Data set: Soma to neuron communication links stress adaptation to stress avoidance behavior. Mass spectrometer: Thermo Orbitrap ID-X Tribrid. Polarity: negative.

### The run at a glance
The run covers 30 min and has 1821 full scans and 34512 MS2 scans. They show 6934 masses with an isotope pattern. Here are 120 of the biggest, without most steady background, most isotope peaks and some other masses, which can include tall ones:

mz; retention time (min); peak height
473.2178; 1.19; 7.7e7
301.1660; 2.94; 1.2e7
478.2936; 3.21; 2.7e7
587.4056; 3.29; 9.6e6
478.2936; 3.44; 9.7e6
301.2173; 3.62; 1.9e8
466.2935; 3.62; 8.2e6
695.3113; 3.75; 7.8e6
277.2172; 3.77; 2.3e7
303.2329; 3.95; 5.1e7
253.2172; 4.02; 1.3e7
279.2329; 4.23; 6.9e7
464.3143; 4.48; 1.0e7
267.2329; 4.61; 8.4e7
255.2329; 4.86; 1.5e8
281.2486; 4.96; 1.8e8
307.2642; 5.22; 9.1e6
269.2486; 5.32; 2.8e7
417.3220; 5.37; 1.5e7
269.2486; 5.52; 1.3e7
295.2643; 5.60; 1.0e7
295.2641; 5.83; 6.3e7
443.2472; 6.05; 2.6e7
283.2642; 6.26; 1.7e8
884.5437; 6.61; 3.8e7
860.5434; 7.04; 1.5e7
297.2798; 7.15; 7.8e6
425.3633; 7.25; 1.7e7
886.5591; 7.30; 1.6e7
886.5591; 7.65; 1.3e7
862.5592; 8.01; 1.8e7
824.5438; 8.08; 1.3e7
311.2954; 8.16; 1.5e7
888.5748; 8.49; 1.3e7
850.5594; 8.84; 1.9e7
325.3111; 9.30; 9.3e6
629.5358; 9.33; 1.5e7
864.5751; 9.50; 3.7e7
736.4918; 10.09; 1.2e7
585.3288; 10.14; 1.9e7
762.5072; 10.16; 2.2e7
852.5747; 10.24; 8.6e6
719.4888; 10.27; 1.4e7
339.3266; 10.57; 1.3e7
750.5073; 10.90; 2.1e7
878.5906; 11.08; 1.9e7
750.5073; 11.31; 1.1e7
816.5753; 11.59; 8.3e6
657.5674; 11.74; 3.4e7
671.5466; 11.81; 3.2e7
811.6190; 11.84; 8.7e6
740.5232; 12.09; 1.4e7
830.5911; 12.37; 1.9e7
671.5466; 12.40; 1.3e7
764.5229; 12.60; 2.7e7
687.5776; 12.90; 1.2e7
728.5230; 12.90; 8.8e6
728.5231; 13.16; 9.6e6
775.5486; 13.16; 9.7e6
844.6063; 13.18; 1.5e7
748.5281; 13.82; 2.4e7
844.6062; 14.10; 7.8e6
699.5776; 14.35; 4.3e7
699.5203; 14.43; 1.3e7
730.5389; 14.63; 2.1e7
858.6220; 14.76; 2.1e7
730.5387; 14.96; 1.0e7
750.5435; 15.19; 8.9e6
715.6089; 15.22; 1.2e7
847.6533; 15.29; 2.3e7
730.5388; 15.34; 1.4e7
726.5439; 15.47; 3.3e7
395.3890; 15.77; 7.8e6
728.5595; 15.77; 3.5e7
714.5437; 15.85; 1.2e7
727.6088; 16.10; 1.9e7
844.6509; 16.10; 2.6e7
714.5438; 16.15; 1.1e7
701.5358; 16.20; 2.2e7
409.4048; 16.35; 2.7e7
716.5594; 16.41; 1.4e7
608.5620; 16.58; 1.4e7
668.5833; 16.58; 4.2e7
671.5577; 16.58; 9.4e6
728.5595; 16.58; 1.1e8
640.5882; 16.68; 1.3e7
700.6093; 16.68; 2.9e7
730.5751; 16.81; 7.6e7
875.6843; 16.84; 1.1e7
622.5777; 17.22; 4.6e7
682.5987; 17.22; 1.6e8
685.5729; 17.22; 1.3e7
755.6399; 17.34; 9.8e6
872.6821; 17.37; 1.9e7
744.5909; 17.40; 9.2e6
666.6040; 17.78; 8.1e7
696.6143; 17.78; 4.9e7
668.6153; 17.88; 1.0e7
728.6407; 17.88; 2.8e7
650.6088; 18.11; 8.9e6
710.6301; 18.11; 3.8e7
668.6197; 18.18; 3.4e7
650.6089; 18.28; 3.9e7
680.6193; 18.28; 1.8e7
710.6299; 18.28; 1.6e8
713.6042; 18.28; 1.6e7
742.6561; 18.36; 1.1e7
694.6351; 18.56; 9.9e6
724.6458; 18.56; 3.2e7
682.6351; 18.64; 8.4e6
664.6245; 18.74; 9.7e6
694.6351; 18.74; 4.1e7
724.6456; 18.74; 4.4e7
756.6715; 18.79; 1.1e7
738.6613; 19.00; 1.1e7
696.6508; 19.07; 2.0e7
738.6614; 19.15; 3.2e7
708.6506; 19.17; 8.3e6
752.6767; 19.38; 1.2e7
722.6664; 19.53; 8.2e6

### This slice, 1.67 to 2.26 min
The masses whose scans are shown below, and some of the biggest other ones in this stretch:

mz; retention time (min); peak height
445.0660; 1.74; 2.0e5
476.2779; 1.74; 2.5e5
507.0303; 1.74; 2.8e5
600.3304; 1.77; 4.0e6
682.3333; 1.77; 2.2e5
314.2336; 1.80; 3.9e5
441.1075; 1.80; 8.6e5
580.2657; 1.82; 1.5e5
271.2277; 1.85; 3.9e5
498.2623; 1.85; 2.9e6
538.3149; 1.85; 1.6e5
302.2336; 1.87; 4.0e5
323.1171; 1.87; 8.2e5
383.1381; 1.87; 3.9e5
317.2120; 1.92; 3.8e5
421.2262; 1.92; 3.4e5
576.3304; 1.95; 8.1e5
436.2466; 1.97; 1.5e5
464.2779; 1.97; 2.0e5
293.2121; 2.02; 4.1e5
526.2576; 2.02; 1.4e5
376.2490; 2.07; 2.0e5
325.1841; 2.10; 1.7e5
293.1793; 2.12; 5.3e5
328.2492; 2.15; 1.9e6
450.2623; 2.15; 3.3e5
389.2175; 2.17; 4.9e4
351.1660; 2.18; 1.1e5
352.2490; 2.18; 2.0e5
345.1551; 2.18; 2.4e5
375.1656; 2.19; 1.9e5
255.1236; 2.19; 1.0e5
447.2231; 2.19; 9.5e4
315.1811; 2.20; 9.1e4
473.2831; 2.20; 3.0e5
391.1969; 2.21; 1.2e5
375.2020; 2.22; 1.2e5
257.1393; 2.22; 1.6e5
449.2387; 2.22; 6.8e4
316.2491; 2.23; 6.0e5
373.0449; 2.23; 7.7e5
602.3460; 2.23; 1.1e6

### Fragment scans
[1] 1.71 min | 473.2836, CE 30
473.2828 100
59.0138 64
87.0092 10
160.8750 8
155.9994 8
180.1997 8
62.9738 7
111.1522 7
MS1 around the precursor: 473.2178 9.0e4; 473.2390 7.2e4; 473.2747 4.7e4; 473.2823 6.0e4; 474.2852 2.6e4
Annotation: Candidate ion formulas, none certain: C27H41N2O3S- 0.28. The spectrum may be mixed.

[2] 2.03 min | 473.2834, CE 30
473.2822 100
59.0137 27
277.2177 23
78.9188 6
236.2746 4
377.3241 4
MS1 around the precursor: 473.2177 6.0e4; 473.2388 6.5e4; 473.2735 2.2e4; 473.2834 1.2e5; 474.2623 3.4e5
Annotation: Candidate ion formulas, none certain: C27H41N2O3S- 0.09. The spectrum may be mixed.

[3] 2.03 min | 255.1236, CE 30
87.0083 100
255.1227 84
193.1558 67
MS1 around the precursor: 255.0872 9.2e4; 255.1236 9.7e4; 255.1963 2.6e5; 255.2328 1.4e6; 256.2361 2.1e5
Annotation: The ion is C13H19O5-. This scan alone may not settle the call. Estimated probability 0.93. The spectrum may be mixed.
Assigned peaks:
- 87.0083 C3H3O3- (C10H16O2 lost)
- 255.1227 C13H19O5- (precursor)
Ranked candidates for C13H20O5 [M-H]-:
- 0.04 Tricladic acid A, C=C(C(=O)O)C(=CCCCCCC(C)O)C(=O)O
- 0.04 Tricladic acid B, C=C(C(=O)O)C(=CCCCCC(O)CC)C(=O)O
- 0.04 Tricladic acid C, C=C(C(=O)O)C(=CCCCCCCCO)C(=O)O
- 0.88 something else

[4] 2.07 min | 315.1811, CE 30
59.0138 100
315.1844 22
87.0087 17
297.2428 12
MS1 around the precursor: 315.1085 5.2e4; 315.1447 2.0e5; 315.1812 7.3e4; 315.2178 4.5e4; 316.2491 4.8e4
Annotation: Best ion formula, uncertain: C16H27O6-. Estimated probability 0.65. The spectrum may be mixed.
Assigned peaks:
- 59.0138 C2H3O2-
- 87.0087 C3H3O3-
- 315.1844 C16H27O6- (precursor)

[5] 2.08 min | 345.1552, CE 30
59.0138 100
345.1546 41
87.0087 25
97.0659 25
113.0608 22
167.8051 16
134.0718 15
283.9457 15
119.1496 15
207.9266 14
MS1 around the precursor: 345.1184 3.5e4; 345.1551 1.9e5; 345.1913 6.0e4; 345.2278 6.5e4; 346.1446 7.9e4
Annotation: The ion is C16H25O8-. Estimated probability 0.97.
Assigned peaks:
- 59.0138 C2H3O2-
- 87.0087 C3H3O3-
- 97.0659 C6H9O-
- 113.0608 C6H9O2-
- 345.1546 C16H25O8- (precursor)

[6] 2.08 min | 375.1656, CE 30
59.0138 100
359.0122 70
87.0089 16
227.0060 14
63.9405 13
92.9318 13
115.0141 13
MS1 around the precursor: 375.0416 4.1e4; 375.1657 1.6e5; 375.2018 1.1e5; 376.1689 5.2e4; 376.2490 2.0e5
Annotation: Best ion formula, uncertain: C17H27O9-. This scan alone may not settle the call. Some main peaks are unassigned, so the spectrum may be mixed. The spectrum may be mixed.

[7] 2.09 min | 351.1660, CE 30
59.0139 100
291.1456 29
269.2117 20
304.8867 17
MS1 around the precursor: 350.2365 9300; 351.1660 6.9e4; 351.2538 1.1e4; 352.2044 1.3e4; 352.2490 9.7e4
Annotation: Best ion formula, uncertain: C15H27O9-. This scan alone may not settle the call. Estimated probability 0.85.
Assigned peaks:
- 59.0139 C2H3O2-
- 291.1456 C13H23O7- (C2H4O2 lost)

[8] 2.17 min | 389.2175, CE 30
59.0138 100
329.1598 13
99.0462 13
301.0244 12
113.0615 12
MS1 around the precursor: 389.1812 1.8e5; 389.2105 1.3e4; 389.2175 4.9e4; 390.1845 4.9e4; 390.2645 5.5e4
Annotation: The ion is C19H33O8-. Estimated probability 0.91.
Assigned peaks:
- 59.0138 C2H3O2-
- 113.0615 C6H9O2-
- 329.1598 C16H25O7- (C3H8O lost)

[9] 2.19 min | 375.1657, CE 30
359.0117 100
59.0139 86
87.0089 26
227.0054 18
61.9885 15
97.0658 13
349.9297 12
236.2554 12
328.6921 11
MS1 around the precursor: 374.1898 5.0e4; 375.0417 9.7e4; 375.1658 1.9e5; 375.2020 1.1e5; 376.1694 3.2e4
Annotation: Best ion formula, uncertain: C17H27O9-. This scan alone may not settle the call. Some main peaks are unassigned, so the spectrum may be mixed. The spectrum may be mixed.

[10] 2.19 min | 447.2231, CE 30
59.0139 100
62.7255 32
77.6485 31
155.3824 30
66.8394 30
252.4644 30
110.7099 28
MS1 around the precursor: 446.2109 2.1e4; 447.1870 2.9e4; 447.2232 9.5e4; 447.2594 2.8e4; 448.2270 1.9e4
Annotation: The ion is C21H35O10-. This scan alone may not settle the call. Some main peaks are unassigned, so the spectrum may be mixed.

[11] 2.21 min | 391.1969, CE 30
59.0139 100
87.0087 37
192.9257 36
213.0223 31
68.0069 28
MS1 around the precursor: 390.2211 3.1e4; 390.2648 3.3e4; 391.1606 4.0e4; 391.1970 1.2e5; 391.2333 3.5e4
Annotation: Best ion formula, uncertain: C18H31O9-. Estimated probability 0.84.
Assigned peaks:
- 59.0139 C2H3O2-
- 87.0087 C3H3O3-

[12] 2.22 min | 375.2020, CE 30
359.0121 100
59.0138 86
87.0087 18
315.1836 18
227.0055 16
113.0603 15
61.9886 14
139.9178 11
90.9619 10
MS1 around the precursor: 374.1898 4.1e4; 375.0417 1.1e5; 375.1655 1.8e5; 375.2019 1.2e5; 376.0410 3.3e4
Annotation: The ion is C18H31O8-. This scan alone may not settle the call. Some main peaks are unassigned, so the spectrum may be mixed. The spectrum may be mixed.

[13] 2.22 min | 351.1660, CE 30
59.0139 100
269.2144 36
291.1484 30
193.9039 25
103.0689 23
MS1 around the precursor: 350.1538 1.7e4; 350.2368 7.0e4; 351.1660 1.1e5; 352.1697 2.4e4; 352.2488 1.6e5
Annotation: Best ion formula, uncertain: C15H27O9-. This scan alone may not settle the call.

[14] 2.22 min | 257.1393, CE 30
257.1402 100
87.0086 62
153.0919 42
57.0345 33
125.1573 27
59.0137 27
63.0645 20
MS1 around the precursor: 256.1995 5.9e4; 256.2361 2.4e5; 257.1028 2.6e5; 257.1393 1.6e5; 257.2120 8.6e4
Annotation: The ion is C13H21O5-. Estimated probability 0.99.
Assigned peaks:
- 57.0345 C3H5O-
- 59.0137 C2H3O2- (C11H18O3 lost)
- 87.0086 C3H3O3- (C10H18O2 lost)
- 153.0919 C9H13O2- (C4H8O3 lost)
- 257.1402 C13H21O5- (precursor)

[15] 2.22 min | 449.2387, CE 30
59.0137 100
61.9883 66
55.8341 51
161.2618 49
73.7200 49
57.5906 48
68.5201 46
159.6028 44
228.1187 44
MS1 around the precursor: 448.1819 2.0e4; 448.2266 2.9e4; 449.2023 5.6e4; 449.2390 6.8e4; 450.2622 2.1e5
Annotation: Best ion formula, uncertain: C21H37O10-. This ion alone may not settle the call. Some main peaks are unassigned, so the spectrum may be mixed.

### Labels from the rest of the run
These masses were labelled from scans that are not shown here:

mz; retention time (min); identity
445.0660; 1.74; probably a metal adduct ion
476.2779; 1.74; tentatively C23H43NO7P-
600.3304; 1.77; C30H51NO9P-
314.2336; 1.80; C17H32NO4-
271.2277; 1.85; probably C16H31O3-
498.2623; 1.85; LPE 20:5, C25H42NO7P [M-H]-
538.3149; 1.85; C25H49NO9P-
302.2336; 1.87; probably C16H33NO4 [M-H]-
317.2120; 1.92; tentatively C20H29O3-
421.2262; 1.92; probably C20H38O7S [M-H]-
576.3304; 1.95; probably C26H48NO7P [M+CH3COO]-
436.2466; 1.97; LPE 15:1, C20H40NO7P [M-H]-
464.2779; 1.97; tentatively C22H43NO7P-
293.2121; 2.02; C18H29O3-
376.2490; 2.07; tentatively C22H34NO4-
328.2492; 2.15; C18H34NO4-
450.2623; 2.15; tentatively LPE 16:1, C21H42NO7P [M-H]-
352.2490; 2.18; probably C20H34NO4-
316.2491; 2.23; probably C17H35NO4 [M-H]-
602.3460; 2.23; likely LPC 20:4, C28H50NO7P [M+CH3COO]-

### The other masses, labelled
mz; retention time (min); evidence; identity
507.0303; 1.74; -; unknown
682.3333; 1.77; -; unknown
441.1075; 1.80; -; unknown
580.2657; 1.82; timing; probably [M-H+CH3COONa]- of the molecule that gives 498.2623 (LPE 20:5)
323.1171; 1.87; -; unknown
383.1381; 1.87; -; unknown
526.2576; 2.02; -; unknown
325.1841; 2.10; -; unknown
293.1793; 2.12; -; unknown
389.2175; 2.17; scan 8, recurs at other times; C19H33O8- (perhaps background, or a peak's tail)
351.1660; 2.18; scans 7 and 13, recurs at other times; tentatively C15H27O9- (perhaps background, or a peak's tail)
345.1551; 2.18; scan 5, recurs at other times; C16H25O8- (perhaps background, or a peak's tail)
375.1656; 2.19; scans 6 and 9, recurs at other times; tentatively C17H27O9- (the spectrum may be mixed) (perhaps background, or a peak's tail)
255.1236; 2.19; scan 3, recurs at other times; probably C13H19O5- (the spectrum may be mixed) (perhaps background, or a peak's tail)
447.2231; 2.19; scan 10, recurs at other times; probably C21H35O10- (the spectrum may be mixed) (perhaps background, or a peak's tail)
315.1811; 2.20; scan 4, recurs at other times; tentatively C16H27O6- (the spectrum may be mixed) (perhaps background, or a peak's tail)
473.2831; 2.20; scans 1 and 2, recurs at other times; unknown (perhaps background, or a peak's tail)
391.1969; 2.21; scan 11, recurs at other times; tentatively C18H31O9- (perhaps background, or a peak's tail)
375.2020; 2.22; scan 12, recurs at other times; probably C18H31O8- (the spectrum may be mixed) (perhaps background, or a peak's tail)
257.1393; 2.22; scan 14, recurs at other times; C13H21O5- (perhaps background, or a peak's tail)
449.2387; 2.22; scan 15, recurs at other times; tentatively C21H37O10- (the spectrum may be mixed) (perhaps background, or a peak's tail)
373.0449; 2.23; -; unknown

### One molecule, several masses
- At 1.85 min, 2 masses probably come from one molecule, LPE 20:5 (C25H42NO7P): 498.2623 [M-H]- and 580.2657 [M-H+CH3COONa]-.